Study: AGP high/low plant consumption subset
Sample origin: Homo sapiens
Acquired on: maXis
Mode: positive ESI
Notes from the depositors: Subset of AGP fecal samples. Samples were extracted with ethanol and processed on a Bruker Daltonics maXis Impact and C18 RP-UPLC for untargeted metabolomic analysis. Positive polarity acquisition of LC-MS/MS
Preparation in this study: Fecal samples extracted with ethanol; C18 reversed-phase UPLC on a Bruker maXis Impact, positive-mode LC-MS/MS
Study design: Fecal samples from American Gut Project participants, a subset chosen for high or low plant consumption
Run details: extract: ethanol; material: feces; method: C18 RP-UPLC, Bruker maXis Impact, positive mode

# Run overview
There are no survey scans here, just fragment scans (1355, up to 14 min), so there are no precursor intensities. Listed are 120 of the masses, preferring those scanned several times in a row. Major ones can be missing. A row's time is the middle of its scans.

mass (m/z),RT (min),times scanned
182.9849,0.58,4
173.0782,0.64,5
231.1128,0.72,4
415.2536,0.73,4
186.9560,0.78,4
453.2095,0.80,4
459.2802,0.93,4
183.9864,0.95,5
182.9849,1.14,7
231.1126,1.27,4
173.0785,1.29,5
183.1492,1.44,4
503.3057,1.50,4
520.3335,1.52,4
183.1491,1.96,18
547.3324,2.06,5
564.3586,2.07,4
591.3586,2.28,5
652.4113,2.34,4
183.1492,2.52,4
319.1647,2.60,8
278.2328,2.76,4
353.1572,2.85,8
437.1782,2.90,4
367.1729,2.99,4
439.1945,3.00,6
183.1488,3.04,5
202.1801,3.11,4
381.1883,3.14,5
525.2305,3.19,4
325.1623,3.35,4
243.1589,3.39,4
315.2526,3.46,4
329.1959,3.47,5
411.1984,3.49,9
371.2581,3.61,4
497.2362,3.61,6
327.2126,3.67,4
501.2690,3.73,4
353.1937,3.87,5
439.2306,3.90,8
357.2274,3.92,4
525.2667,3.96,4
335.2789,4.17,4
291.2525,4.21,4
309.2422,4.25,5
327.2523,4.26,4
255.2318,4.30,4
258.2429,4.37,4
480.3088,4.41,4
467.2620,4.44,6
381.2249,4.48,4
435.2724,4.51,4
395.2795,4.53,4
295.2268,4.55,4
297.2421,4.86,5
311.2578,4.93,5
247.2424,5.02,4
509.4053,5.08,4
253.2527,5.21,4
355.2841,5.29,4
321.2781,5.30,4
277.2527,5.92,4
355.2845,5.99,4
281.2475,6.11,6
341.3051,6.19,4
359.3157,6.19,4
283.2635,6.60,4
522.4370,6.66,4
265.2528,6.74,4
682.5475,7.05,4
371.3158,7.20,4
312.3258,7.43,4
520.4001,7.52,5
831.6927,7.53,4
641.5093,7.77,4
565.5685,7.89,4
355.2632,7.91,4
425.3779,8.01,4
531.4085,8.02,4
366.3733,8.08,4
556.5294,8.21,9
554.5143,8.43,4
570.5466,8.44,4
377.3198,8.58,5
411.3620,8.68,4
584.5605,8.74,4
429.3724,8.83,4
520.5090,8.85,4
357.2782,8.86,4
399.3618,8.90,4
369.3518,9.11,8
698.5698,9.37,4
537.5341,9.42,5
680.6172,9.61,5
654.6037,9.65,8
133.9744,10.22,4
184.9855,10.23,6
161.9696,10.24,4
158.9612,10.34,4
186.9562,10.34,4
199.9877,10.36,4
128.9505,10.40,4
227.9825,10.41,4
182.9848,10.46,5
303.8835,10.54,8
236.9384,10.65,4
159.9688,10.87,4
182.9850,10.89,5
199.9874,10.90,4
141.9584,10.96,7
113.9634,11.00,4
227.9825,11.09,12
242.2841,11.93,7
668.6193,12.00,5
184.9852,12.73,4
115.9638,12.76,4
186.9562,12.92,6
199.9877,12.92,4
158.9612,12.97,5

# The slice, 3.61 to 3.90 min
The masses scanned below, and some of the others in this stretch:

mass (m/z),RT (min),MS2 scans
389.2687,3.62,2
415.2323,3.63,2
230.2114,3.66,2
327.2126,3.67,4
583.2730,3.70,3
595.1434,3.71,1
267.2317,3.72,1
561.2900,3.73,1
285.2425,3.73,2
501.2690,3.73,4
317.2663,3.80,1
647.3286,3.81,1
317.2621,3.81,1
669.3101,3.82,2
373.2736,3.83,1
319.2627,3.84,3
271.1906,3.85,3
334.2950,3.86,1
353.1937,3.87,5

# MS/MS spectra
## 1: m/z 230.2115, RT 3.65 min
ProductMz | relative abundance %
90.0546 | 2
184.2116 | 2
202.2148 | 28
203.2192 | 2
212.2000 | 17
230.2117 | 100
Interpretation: Ion formula probably C13H28NO2+.

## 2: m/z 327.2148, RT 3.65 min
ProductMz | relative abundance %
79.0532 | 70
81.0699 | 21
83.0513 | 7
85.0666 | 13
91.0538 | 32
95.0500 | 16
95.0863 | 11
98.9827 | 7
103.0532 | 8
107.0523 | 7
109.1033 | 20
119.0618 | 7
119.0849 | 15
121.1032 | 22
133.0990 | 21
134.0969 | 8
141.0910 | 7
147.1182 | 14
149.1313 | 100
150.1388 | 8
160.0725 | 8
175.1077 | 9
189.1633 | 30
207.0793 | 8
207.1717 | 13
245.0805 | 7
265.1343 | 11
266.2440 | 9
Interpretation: Small ions: 141.0910 C8H13O2+, 119.0849 C9H11+, 91.0538 C7H7+, 81.0699 C6H9+. No confident formula. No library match.

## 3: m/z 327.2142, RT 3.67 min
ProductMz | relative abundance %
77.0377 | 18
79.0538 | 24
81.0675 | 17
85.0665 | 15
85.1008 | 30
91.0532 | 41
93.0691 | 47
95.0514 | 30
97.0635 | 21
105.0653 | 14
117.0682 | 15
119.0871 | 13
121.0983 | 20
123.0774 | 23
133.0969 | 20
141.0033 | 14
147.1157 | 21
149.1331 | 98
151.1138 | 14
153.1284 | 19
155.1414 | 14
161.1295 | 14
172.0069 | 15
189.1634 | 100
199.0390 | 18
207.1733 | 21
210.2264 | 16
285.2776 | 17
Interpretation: Small ions: 133.0969 C5H13N2O2+, 105.0653 C3H9N2O2+, 93.0691 C7H9+, 85.1008 C6H13+, 79.0538 C6H7+, 77.0377 C6H5+. No confident formula. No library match.

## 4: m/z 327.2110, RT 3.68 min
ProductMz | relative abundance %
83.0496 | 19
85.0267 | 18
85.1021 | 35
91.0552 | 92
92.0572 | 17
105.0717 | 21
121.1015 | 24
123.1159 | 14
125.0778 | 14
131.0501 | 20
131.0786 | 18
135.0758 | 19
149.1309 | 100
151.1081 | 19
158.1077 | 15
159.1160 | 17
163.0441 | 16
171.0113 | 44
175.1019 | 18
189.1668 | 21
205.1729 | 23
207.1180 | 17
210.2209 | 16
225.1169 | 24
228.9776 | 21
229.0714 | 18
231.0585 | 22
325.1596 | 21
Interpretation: Small ions: 123.1159 C9H15+, 121.1015 C9H13+, 83.0496 C5H7O+. No confident formula. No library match.

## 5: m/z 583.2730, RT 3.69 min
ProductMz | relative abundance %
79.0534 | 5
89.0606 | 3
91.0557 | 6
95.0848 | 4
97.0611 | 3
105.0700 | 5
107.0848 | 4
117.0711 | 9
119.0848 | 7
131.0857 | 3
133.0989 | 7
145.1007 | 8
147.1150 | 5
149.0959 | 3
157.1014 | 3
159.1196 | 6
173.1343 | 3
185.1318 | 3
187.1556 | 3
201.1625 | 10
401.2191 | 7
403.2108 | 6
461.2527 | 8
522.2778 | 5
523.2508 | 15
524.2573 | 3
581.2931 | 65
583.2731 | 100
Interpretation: Losses from the precursor: C2H4O2 to 523.2508. Small ions: 149.0959 C10H13O+, 145.1007 C11H13+, 131.0857 C10H11+, 119.0848 C9H11+, 107.0848 C8H11+, 105.0700 C8H9+, 95.0848 C7H11+, 79.0534 C6H7+. No confident formula. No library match.

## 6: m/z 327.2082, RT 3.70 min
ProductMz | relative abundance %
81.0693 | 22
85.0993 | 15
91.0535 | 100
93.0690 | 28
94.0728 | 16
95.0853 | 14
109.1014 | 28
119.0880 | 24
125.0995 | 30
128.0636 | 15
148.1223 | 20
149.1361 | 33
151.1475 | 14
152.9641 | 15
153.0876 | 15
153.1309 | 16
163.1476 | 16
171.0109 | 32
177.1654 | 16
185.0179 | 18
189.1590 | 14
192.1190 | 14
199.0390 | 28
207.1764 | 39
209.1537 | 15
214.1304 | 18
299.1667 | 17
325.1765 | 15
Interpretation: Small ions: 163.1476 C12H19+, 151.1475 C11H19+, 109.1014 C8H13+, 95.0853 C7H11+, 93.0690 C7H9+, 91.0535 C7H7+, 81.0693 C6H9+. No confident formula. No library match.

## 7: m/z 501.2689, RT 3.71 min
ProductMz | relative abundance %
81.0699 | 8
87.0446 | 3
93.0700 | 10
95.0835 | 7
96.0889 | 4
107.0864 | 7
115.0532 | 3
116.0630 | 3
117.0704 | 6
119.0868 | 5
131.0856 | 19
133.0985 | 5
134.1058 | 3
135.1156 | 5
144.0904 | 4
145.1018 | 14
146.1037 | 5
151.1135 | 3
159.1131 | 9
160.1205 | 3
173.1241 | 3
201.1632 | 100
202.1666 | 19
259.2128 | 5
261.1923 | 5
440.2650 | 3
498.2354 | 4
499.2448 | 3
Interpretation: The ion is C25H41O10+. This scan alone may not settle the call. Confidence 0.90.
Assigned peaks:
201.1632 C15H21+
145.1018 C11H13+
135.1156 C10H15+
131.0856 C10H11+
117.0704 C9H9+
93.0700 C7H9+
81.0699 C6H9+

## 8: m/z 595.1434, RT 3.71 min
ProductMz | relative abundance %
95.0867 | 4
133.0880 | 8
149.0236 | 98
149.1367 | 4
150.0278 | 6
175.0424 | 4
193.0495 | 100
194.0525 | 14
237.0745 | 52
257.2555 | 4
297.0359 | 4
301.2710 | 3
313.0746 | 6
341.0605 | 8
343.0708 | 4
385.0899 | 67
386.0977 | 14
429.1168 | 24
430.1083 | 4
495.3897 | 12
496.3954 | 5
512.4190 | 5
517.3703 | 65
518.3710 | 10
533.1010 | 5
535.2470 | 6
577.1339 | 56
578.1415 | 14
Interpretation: Tentatively O=C(O)c1ccc(C(=O)OCCOC(=O)c2ccc(C(=O)OCCOC(=O)c3ccc(C(=O)OCCO)cc3)cc2)cc1 (C30H26O13, [M+H]+). Confidence 0.58.
Assigned peaks:
578.1415 C30H26O12+•
577.1339 C30H25O12+ loss of H2O
429.1168 C22H21O9+
386.0977 C20H18O8+•
385.0899 C20H17O8+
313.0746 C10H17O11+
237.0745 C12H13O5+
193.0495 C10H9O4+
149.0236 C8H5O3+
Ranked candidates for C30H26O13 [M+H]+:
O=C(O)c1ccc(C(=O)OCCOC(=O)c2ccc(C(=O)OCCOC(=O)c3ccc(C(=O)OCCO)cc3)cc2)cc1 58%
not listed 42%

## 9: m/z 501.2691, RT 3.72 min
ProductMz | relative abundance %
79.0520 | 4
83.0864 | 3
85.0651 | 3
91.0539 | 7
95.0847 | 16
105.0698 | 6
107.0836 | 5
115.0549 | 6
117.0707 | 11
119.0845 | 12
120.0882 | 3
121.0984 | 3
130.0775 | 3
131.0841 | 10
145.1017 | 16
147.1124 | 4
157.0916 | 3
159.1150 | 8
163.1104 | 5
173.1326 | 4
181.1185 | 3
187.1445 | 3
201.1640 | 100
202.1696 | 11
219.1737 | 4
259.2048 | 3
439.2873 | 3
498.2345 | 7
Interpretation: The ion is C25H41O10+. This scan alone may not settle the call. Confidence 0.90.
Assigned peaks:
201.1640 C15H21+
145.1017 C11H13+
119.0845 C9H11+
115.0549 C9H7+
105.0698 C8H9+
95.0847 C7H11+
91.0539 C7H7+

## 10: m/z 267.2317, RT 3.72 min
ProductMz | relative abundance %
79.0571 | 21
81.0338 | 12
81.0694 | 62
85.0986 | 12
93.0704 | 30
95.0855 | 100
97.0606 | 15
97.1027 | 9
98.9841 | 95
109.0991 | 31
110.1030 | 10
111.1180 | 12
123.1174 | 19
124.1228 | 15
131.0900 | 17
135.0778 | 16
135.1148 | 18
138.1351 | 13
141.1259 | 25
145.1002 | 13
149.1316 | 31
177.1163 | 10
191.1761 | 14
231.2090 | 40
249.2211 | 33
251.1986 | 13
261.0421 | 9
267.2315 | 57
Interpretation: The ion is C17H31O2+.

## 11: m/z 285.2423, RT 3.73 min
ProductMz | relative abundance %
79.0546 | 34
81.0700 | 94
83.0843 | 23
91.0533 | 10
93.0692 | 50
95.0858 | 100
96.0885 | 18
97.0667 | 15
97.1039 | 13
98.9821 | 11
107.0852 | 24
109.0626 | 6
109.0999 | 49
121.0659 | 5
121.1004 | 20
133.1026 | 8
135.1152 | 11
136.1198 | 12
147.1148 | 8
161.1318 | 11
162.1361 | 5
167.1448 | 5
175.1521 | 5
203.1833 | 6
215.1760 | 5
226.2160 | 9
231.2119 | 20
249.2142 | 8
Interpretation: The ion is C17H33O3+. This scan alone may not settle the call. Confidence 0.98.
Assigned peaks:
121.1004 C9H13+
107.0852 C8H11+
95.0858 C7H11+
93.0692 C7H9+
91.0533 C7H7+
81.0700 C6H9+
79.0546 C6H7+

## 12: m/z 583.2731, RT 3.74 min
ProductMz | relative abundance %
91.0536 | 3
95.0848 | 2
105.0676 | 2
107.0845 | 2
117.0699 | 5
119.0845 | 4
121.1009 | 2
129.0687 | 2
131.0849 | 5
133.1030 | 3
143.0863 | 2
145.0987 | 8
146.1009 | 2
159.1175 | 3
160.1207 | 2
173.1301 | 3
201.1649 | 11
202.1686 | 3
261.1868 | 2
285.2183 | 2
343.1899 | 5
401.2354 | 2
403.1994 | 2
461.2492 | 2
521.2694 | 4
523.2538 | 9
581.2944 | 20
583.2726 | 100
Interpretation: Small ions: 131.0849 C10H11+, 121.1009 C9H13+, 117.0699 C9H9+, 95.0848 C7H11+, 91.0536 C7H7+. No confident formula. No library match.

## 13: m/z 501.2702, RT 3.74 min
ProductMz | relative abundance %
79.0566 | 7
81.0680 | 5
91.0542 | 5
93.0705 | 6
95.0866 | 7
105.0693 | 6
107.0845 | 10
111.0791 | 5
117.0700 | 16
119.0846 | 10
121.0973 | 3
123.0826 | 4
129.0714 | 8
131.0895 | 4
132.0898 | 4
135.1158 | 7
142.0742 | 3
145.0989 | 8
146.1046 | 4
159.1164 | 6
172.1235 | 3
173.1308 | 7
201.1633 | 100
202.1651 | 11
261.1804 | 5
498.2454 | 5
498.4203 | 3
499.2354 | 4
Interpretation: C25H41O10+; most likely C25H40O10 as [M+H]+. No structure assigned. Confidence 0.79.
Assigned peaks:
201.1633 C15H21+
159.1164 C12H15+
135.1158 C10H15+
119.0846 C9H11+
117.0700 C9H9+
107.0845 C8H11+
105.0693 C8H9+
93.0705 C7H9+
91.0542 C7H7+

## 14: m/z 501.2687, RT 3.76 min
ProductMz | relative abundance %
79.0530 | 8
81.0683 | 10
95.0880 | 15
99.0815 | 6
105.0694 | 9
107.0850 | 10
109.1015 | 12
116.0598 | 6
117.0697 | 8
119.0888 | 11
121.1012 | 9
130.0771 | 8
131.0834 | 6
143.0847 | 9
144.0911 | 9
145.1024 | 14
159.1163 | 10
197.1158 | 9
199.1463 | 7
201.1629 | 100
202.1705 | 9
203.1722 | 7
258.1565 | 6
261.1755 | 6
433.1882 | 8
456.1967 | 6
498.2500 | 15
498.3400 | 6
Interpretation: The ion is C25H41O10+. Confidence 0.92.
Assigned peaks:
201.1629 C15H21+
197.1158 C11H17O3+
159.1163 C12H15+
143.0847 C11H11+
121.1012 C9H13+
117.0697 C9H9+
109.1015 C8H13+
107.0850 C8H11+
105.0694 C8H9+

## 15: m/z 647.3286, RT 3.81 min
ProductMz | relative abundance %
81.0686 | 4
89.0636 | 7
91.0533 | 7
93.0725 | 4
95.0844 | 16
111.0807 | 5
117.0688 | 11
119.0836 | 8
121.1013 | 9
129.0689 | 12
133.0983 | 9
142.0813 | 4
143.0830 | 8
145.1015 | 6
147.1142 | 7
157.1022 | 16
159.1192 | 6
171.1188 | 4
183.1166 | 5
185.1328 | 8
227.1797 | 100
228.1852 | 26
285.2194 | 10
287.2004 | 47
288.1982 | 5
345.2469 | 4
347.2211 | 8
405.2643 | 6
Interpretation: Small ions: 145.1015 C11H13+, 129.0689 C10H9+, 121.1013 C9H13+, 91.0533 C7H7+. No confident formula. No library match.

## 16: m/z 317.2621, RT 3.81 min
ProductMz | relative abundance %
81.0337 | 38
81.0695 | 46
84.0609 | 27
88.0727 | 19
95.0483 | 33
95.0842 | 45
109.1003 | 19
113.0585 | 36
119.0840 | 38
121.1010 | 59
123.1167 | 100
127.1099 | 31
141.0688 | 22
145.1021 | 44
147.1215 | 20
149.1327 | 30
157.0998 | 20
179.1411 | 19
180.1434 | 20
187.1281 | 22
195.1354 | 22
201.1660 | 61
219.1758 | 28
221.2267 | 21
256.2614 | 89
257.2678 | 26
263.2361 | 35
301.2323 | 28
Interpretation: Small ions: 109.1003 C8H13+, 81.0695 C6H9+, 81.0337 C5H5O+. No confident formula. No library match.

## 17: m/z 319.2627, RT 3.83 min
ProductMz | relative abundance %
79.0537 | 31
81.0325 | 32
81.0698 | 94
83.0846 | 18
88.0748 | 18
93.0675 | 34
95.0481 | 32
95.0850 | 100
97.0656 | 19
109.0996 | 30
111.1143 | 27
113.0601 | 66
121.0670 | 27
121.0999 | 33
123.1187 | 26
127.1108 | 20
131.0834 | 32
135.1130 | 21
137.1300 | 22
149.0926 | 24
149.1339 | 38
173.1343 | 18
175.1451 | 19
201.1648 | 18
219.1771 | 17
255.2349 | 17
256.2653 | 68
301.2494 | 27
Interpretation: The ion is C21H35O2+.

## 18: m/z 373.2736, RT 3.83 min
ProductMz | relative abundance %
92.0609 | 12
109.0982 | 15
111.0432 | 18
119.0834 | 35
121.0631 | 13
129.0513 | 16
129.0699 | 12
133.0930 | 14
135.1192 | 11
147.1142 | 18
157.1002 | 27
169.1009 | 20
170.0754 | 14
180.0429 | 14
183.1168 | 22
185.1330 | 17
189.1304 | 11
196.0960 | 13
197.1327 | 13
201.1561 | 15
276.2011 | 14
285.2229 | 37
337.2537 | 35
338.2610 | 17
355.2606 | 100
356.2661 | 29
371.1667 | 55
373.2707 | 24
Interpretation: The ion is C24H37O3+.

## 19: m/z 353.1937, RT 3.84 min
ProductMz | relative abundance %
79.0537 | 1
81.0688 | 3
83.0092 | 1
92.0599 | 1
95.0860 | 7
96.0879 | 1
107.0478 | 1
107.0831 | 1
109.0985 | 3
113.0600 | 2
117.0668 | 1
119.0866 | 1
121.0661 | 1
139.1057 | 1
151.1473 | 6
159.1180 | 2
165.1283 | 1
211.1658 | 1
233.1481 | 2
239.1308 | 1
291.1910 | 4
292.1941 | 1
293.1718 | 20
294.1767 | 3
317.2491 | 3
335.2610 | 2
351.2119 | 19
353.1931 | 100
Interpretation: Ion formula probably C17H30NaO6+. This scan alone may not settle the call. Confidence 0.80.
Assigned peaks:
353.1931 C17H30NaO6+ (precursor)
293.1718 C15H26NaO4+ loss of C2H4O2
211.1658 C11H24NaO2+
151.1473 C11H19+
113.0600 C6H9O2+
95.0860 C7H11+
81.0688 C6H9+
79.0537 C6H7+

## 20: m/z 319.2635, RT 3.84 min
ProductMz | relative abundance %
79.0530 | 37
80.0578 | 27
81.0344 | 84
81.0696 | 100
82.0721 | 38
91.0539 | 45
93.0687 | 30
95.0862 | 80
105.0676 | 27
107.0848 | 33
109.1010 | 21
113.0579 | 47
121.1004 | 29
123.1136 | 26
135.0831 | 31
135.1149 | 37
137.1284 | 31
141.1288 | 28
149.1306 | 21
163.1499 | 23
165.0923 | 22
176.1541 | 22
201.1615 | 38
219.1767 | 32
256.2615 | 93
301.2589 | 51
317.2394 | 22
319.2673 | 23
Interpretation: The ion is C21H35O2+. Much of the strong signal is not assigned to this ion.

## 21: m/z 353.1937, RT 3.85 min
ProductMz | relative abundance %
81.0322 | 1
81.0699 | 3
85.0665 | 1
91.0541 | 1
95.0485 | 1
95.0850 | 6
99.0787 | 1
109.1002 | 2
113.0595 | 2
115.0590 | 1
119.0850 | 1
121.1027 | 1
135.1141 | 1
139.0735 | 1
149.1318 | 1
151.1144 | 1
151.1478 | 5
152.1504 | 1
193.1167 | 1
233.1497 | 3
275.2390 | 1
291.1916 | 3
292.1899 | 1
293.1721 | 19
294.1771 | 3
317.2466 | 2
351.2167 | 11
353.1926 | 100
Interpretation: C17H30NaO6+; most likely C17H30O6 as [M+Na]+. No structure assigned. Confidence 0.98.
Assigned peaks:
353.1926 C17H30NaO6+ (precursor)
293.1721 C15H26NaO4+ loss of C2H4O2
291.1916 C16H28NaO3+ loss of CH2O3
233.1497 C13H22NaO2+
151.1478 C11H19+
113.0595 C6H9O2+
109.1002 C8H13+
95.0850 C7H11+
81.0699 C6H9+
Ranked candidates for C17H30O6 [M+Na]+:
(3,7-diacetyloxy-2,8-dimethylnonan-5-yl) acetate, CC(=O)OC(CC(OC(C)=O)C(C)C)CC(OC(C)=O)C(C)C 11%
2,2-bis(acetyloxymethyl)nonyl acetate, CCCCCCCC(COC(C)=O)(COC(C)=O)COC(C)=O 11%
not listed 78%

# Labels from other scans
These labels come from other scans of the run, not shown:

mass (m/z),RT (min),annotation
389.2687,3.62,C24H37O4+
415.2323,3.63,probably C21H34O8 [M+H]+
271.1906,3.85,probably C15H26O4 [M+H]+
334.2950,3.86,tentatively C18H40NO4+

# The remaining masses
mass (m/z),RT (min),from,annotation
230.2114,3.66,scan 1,tentatively C13H28NO2+
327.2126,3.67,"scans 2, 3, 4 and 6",no label
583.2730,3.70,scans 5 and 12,no label
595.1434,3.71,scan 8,"tentatively O=C(O)c1ccc(C(=O)OCCOC(=O)c2ccc(C(=O)OCCOC(=O)c3ccc(C(=O)OCCO)cc3)cc2)cc1, C30H26O13 [M+H]+, usually a lab contaminant"
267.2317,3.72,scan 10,probably C17H31O2+
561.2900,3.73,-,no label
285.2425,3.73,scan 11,probably C17H33O3+
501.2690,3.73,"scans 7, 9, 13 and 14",probably C25H40O10 [M+H]+
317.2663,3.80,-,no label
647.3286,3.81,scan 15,no label
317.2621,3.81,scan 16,no label
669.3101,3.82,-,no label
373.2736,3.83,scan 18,probably C24H37O3+
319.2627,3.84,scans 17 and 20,probably C21H35O2+
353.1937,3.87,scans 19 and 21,probably C17H30O6 [M+Na]+